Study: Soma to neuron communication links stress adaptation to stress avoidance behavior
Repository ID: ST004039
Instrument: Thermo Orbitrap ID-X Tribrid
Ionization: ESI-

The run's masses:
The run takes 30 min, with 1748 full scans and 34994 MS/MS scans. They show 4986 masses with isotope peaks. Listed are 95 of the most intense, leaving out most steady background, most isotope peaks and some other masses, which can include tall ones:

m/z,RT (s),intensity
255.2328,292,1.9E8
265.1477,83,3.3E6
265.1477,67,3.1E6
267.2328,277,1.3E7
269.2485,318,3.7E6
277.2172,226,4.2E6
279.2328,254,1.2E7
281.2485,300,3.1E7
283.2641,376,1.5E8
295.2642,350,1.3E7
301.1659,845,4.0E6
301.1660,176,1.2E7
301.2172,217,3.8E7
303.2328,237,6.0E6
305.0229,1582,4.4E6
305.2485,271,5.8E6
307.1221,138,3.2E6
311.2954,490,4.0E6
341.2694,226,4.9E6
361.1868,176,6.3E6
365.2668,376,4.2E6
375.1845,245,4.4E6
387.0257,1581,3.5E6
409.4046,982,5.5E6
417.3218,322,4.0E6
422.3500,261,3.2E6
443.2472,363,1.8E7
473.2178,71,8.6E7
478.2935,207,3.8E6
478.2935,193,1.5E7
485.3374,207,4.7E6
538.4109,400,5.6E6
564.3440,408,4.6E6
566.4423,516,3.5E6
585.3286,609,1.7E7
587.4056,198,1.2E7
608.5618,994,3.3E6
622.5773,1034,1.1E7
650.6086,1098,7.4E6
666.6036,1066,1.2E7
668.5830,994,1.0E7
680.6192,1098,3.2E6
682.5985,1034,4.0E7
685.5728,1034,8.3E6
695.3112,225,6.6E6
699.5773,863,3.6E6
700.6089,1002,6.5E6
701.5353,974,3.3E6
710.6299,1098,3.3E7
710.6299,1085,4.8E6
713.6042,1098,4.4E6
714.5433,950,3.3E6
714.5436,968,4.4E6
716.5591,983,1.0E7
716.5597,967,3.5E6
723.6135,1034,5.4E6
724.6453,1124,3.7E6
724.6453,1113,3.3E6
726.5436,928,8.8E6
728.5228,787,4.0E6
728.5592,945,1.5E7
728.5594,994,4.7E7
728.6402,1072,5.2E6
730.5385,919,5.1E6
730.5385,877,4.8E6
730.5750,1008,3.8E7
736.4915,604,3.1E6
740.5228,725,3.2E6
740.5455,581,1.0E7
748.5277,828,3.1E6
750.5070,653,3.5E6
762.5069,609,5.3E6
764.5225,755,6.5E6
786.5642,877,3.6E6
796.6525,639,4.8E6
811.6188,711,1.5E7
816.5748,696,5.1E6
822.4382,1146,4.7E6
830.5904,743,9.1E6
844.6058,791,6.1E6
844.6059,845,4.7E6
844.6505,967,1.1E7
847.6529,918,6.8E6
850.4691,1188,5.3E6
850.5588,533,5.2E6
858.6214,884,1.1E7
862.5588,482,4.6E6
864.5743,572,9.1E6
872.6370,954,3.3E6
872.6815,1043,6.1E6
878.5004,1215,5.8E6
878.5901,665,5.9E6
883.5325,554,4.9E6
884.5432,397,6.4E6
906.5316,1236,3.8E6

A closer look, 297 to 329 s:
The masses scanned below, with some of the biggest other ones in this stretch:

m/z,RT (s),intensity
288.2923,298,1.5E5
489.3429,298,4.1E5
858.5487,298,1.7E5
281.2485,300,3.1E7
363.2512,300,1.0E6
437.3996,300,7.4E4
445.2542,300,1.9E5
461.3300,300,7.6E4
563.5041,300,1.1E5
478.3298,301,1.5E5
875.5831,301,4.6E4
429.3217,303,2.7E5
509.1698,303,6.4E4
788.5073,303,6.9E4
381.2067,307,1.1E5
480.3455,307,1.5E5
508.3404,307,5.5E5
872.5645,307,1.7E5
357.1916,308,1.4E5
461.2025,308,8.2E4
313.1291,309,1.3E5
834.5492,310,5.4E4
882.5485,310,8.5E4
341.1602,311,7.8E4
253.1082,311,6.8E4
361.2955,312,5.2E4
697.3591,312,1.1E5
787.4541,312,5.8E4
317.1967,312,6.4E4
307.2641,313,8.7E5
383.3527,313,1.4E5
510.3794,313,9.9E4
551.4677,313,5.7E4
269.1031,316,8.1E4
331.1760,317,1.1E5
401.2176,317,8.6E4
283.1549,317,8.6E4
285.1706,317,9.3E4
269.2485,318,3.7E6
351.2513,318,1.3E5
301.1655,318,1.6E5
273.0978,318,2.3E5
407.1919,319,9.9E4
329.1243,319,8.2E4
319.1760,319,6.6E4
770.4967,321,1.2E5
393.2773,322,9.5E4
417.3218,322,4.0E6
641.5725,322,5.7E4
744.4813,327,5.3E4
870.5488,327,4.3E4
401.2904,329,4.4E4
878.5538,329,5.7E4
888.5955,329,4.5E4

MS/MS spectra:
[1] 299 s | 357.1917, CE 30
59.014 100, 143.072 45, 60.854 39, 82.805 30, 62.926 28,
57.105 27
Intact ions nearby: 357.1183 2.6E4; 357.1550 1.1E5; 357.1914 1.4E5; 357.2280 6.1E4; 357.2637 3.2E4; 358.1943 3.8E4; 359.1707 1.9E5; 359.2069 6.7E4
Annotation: Ion formula C18H29O7-; adduct and structure open. This scan alone may not settle the call. The spectrum may be mixed.
Fragment ions: m/z 143.072 C7H11O3-; m/z 59.014 C2H3O2-

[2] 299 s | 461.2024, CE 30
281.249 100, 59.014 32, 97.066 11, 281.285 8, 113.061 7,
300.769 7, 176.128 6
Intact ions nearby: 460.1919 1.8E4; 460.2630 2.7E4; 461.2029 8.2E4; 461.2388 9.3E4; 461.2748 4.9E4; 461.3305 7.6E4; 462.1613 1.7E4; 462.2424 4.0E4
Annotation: Ion formula C21H33O11-; adduct and structure open. This scan alone may not settle the call. The spectrum may be mixed.
Fragment ions: m/z 113.061 C6H9O2-; m/z 97.066 C6H9O-; m/z 59.014 C2H3O2-

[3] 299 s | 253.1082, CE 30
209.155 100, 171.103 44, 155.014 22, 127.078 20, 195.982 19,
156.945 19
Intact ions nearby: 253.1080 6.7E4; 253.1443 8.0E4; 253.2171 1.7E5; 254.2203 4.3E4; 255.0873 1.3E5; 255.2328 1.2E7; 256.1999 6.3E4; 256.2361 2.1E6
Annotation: Tentative composition C13H17O5-. This ion alone may not settle the call. The spectrum may be mixed.

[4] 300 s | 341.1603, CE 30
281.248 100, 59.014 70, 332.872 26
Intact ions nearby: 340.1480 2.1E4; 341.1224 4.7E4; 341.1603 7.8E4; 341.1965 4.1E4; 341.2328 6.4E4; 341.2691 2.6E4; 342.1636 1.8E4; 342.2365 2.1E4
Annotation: Tentative composition C17H25O7-. This scan alone may not settle the call. The spectrum may be mixed.

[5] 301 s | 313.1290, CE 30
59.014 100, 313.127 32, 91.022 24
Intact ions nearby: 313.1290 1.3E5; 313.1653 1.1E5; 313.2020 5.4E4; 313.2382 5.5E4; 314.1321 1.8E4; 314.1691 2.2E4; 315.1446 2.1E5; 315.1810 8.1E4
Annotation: Tentative composition C15H21O7-. This scan alone may not settle the call. The spectrum may be mixed.
Fragment ions: m/z 313.127 precursor; m/z 59.014 C2H3O2-

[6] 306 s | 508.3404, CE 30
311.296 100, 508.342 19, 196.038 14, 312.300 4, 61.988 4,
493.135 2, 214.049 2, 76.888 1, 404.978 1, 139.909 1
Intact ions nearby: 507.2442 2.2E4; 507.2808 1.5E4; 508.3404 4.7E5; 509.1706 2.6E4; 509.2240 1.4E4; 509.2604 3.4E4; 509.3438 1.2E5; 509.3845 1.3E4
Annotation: [M-H]- of LPE 20:0, C25H52NO7P (rule-based lipid annotation). The spectrum gives chain length, not branching or attachment site.
Fragment ions: m/z 508.342 precursor; m/z 311.296 C20H39O2-; m/z 196.038 C5H11NO5P-

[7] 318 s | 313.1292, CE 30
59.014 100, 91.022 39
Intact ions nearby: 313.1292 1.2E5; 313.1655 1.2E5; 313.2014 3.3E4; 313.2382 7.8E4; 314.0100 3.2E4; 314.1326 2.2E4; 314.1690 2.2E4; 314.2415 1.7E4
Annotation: Ion formula C15H21O7-; adduct and structure open. This ion alone may not settle the call.
Fragment ions: m/z 59.014 C2H3O2-

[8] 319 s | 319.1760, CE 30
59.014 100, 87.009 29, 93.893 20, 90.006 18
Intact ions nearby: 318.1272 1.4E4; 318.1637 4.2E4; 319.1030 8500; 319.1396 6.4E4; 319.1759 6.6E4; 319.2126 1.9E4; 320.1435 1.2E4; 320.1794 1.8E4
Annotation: Ion formula C15H27O7-; adduct and structure open.
Fragment ions: m/z 87.009 C3H3O3-; m/z 59.014 C2H3O2-

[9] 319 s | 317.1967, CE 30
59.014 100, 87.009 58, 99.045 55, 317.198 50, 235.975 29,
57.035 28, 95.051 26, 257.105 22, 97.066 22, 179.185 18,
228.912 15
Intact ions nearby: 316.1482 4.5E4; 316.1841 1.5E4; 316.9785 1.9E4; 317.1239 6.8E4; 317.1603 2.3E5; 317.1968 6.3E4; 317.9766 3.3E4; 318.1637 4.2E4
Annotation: Ion formula C16H29O6-; adduct and structure open.
Fragment ions: m/z 317.198 precursor; m/z 99.045 C5H7O2-; m/z 97.066 C6H9O-; m/z 95.051 C6H7O-; m/z 87.009 C3H3O3-; m/z 59.014 C2H3O2-; m/z 57.035 C3H5O-

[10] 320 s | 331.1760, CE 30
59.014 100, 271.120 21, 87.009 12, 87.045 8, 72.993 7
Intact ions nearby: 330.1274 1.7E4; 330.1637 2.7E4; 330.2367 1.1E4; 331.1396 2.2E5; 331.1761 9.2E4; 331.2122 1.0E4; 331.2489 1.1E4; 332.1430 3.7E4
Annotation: Ion formula C16H27O7-; adduct and structure open.
Fragment ions: m/z 271.120 C13H19O6-; m/z 87.045 C4H7O2-; m/z 87.009 C3H3O3-; m/z 72.993 C2HO3-; m/z 59.014 C2H3O2-

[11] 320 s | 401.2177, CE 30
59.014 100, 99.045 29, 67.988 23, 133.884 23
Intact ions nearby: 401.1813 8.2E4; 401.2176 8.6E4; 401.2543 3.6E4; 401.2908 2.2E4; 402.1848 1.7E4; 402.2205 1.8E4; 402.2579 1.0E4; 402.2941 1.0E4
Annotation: Ion formula C20H33O8-; adduct and structure open.
Fragment ions: m/z 99.045 C5H7O2-; m/z 59.014 C2H3O2-

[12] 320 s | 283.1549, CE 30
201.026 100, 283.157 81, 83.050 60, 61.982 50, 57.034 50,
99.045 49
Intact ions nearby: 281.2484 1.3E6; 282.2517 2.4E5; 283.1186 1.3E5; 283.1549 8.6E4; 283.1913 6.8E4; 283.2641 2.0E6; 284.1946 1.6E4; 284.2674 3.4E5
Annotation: Ion formula C15H23O5-; adduct and structure open. This scan alone may not settle the call. The spectrum may be mixed.
Fragment ions: m/z 283.157 precursor; m/z 99.045 C5H7O2-; m/z 83.050 C5H7O-; m/z 57.034 C3H5O-

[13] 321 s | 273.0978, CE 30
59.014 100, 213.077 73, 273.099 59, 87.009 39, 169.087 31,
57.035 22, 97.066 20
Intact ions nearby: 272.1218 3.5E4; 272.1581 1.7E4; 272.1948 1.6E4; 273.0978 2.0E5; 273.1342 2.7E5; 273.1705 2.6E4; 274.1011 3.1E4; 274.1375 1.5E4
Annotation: Ion formula C12H17O7-; adduct and structure open.
Fragment ions: m/z 273.099 precursor; m/z 213.077 C10H13O5-; m/z 169.087 C9H13O3-; m/z 97.066 C6H9O-; m/z 87.009 C3H3O3-; m/z 59.014 C2H3O2-; m/z 57.035 C3H5O-

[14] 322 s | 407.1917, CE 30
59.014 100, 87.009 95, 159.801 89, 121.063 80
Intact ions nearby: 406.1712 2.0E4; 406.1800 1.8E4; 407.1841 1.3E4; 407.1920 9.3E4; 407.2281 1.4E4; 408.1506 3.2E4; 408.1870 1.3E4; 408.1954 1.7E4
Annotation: Ion formula C18H31O10-; adduct and structure open.
Fragment ions: m/z 87.009 C3H3O3-; m/z 59.014 C2H3O2-

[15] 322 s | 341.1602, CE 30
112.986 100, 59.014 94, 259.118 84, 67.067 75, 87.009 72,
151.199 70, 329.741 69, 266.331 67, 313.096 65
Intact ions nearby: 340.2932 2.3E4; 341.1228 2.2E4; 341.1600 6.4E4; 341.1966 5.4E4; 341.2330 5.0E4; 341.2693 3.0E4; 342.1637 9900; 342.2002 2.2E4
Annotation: Tentative composition C17H25O7-. This scan alone may not settle the call. Much of the strong signal is not assigned to this ion. The spectrum may be mixed.

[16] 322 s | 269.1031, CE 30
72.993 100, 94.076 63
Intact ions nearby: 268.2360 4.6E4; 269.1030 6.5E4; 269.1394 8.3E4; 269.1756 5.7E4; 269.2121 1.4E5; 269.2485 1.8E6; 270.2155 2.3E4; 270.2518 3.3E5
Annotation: Tentative composition C13H17O6-. This scan alone may not settle the call. The spectrum may be mixed.
Fragment ions: m/z 72.993 C2HO3-

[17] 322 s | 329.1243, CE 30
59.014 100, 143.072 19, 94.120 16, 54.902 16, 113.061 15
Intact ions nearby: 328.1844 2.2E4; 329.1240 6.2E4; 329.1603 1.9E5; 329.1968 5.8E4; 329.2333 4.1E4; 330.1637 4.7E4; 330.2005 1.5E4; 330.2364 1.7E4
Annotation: Tentative composition C15H21O8-. This scan alone may not settle the call. The spectrum may be mixed.
Fragment ions: m/z 143.072 C7H11O3-; m/z 113.061 C6H9O2-; m/z 59.014 C2H3O2-

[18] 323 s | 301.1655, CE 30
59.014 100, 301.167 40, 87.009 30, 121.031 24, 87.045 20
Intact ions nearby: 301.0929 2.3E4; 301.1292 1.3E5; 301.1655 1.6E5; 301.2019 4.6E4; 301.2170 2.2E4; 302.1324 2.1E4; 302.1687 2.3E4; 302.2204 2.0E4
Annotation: Ion formula C15H25O6-; adduct and structure open.
Fragment ions: m/z 301.167 precursor; m/z 87.045 C4H7O2-; m/z 87.009 C3H3O3-; m/z 59.014 C2H3O2-

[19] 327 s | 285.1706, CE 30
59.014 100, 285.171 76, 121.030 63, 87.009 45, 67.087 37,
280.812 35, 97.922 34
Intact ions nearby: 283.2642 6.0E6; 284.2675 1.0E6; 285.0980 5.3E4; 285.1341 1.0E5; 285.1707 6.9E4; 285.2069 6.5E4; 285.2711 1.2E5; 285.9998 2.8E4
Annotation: Tentative composition C15H25O5-. The spectrum may be mixed.
Fragment ions: m/z 285.171 precursor; m/z 121.030 C7H5O2-; m/z 87.009 C3H3O3-; m/z 59.014 C2H3O2-

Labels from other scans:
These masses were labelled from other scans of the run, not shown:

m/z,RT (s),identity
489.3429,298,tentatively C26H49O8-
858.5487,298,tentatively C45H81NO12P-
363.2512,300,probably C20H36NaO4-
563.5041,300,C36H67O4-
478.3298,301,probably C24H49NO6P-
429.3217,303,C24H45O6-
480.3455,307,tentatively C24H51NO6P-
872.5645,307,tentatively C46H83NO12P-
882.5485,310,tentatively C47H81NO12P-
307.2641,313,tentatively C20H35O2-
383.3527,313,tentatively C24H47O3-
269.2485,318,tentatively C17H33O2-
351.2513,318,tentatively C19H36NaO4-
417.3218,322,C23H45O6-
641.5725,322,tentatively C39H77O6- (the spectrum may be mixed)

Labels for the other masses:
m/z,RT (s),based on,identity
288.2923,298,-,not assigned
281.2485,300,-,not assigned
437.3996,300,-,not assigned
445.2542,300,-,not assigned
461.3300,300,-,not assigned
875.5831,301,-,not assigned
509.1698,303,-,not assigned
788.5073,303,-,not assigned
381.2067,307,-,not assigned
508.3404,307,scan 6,"LPE 20:0, C25H52NO7P [M-H]-"
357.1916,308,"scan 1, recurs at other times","probably C18H29O7- (the spectrum may be mixed) (perhaps background, or a peak's tail)"
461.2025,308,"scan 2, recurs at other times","probably C21H33O11- (the spectrum may be mixed) (perhaps background, or a peak's tail)"
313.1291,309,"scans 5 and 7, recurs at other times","tentatively C15H21O7- (the spectrum may be mixed) (perhaps background, or a peak's tail)"
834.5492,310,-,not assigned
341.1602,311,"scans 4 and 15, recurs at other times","tentatively C17H25O7- (the spectrum may be mixed) (perhaps background, or a peak's tail)"
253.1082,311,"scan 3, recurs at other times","tentatively C13H17O5- (the spectrum may be mixed) (perhaps background, or a peak's tail)"
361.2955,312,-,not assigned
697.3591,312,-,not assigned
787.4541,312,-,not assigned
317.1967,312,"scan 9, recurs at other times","C16H29O6- (perhaps background, or a peak's tail)"
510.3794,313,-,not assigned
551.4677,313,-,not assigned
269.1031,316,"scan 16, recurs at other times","tentatively C13H17O6- (the spectrum may be mixed) (perhaps background, or a peak's tail)"
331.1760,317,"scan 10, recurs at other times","C16H27O7- (perhaps background, or a peak's tail)"
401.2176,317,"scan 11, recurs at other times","C20H33O8- (perhaps background, or a peak's tail)"
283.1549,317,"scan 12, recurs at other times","probably C15H23O5- (the spectrum may be mixed) (perhaps background, or a peak's tail)"
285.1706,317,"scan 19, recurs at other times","tentatively C15H25O5- (the spectrum may be mixed) (perhaps background, or a peak's tail)"
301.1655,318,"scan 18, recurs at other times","C15H25O6- (perhaps background, or a peak's tail)"
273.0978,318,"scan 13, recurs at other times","C12H17O7- (perhaps background, or a peak's tail)"
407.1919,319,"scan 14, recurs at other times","C18H31O10- (perhaps background, or a peak's tail)"
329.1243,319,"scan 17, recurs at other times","tentatively C15H21O8- (the spectrum may be mixed) (perhaps background, or a peak's tail)"
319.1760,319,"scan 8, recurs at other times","C15H27O7- (perhaps background, or a peak's tail)"
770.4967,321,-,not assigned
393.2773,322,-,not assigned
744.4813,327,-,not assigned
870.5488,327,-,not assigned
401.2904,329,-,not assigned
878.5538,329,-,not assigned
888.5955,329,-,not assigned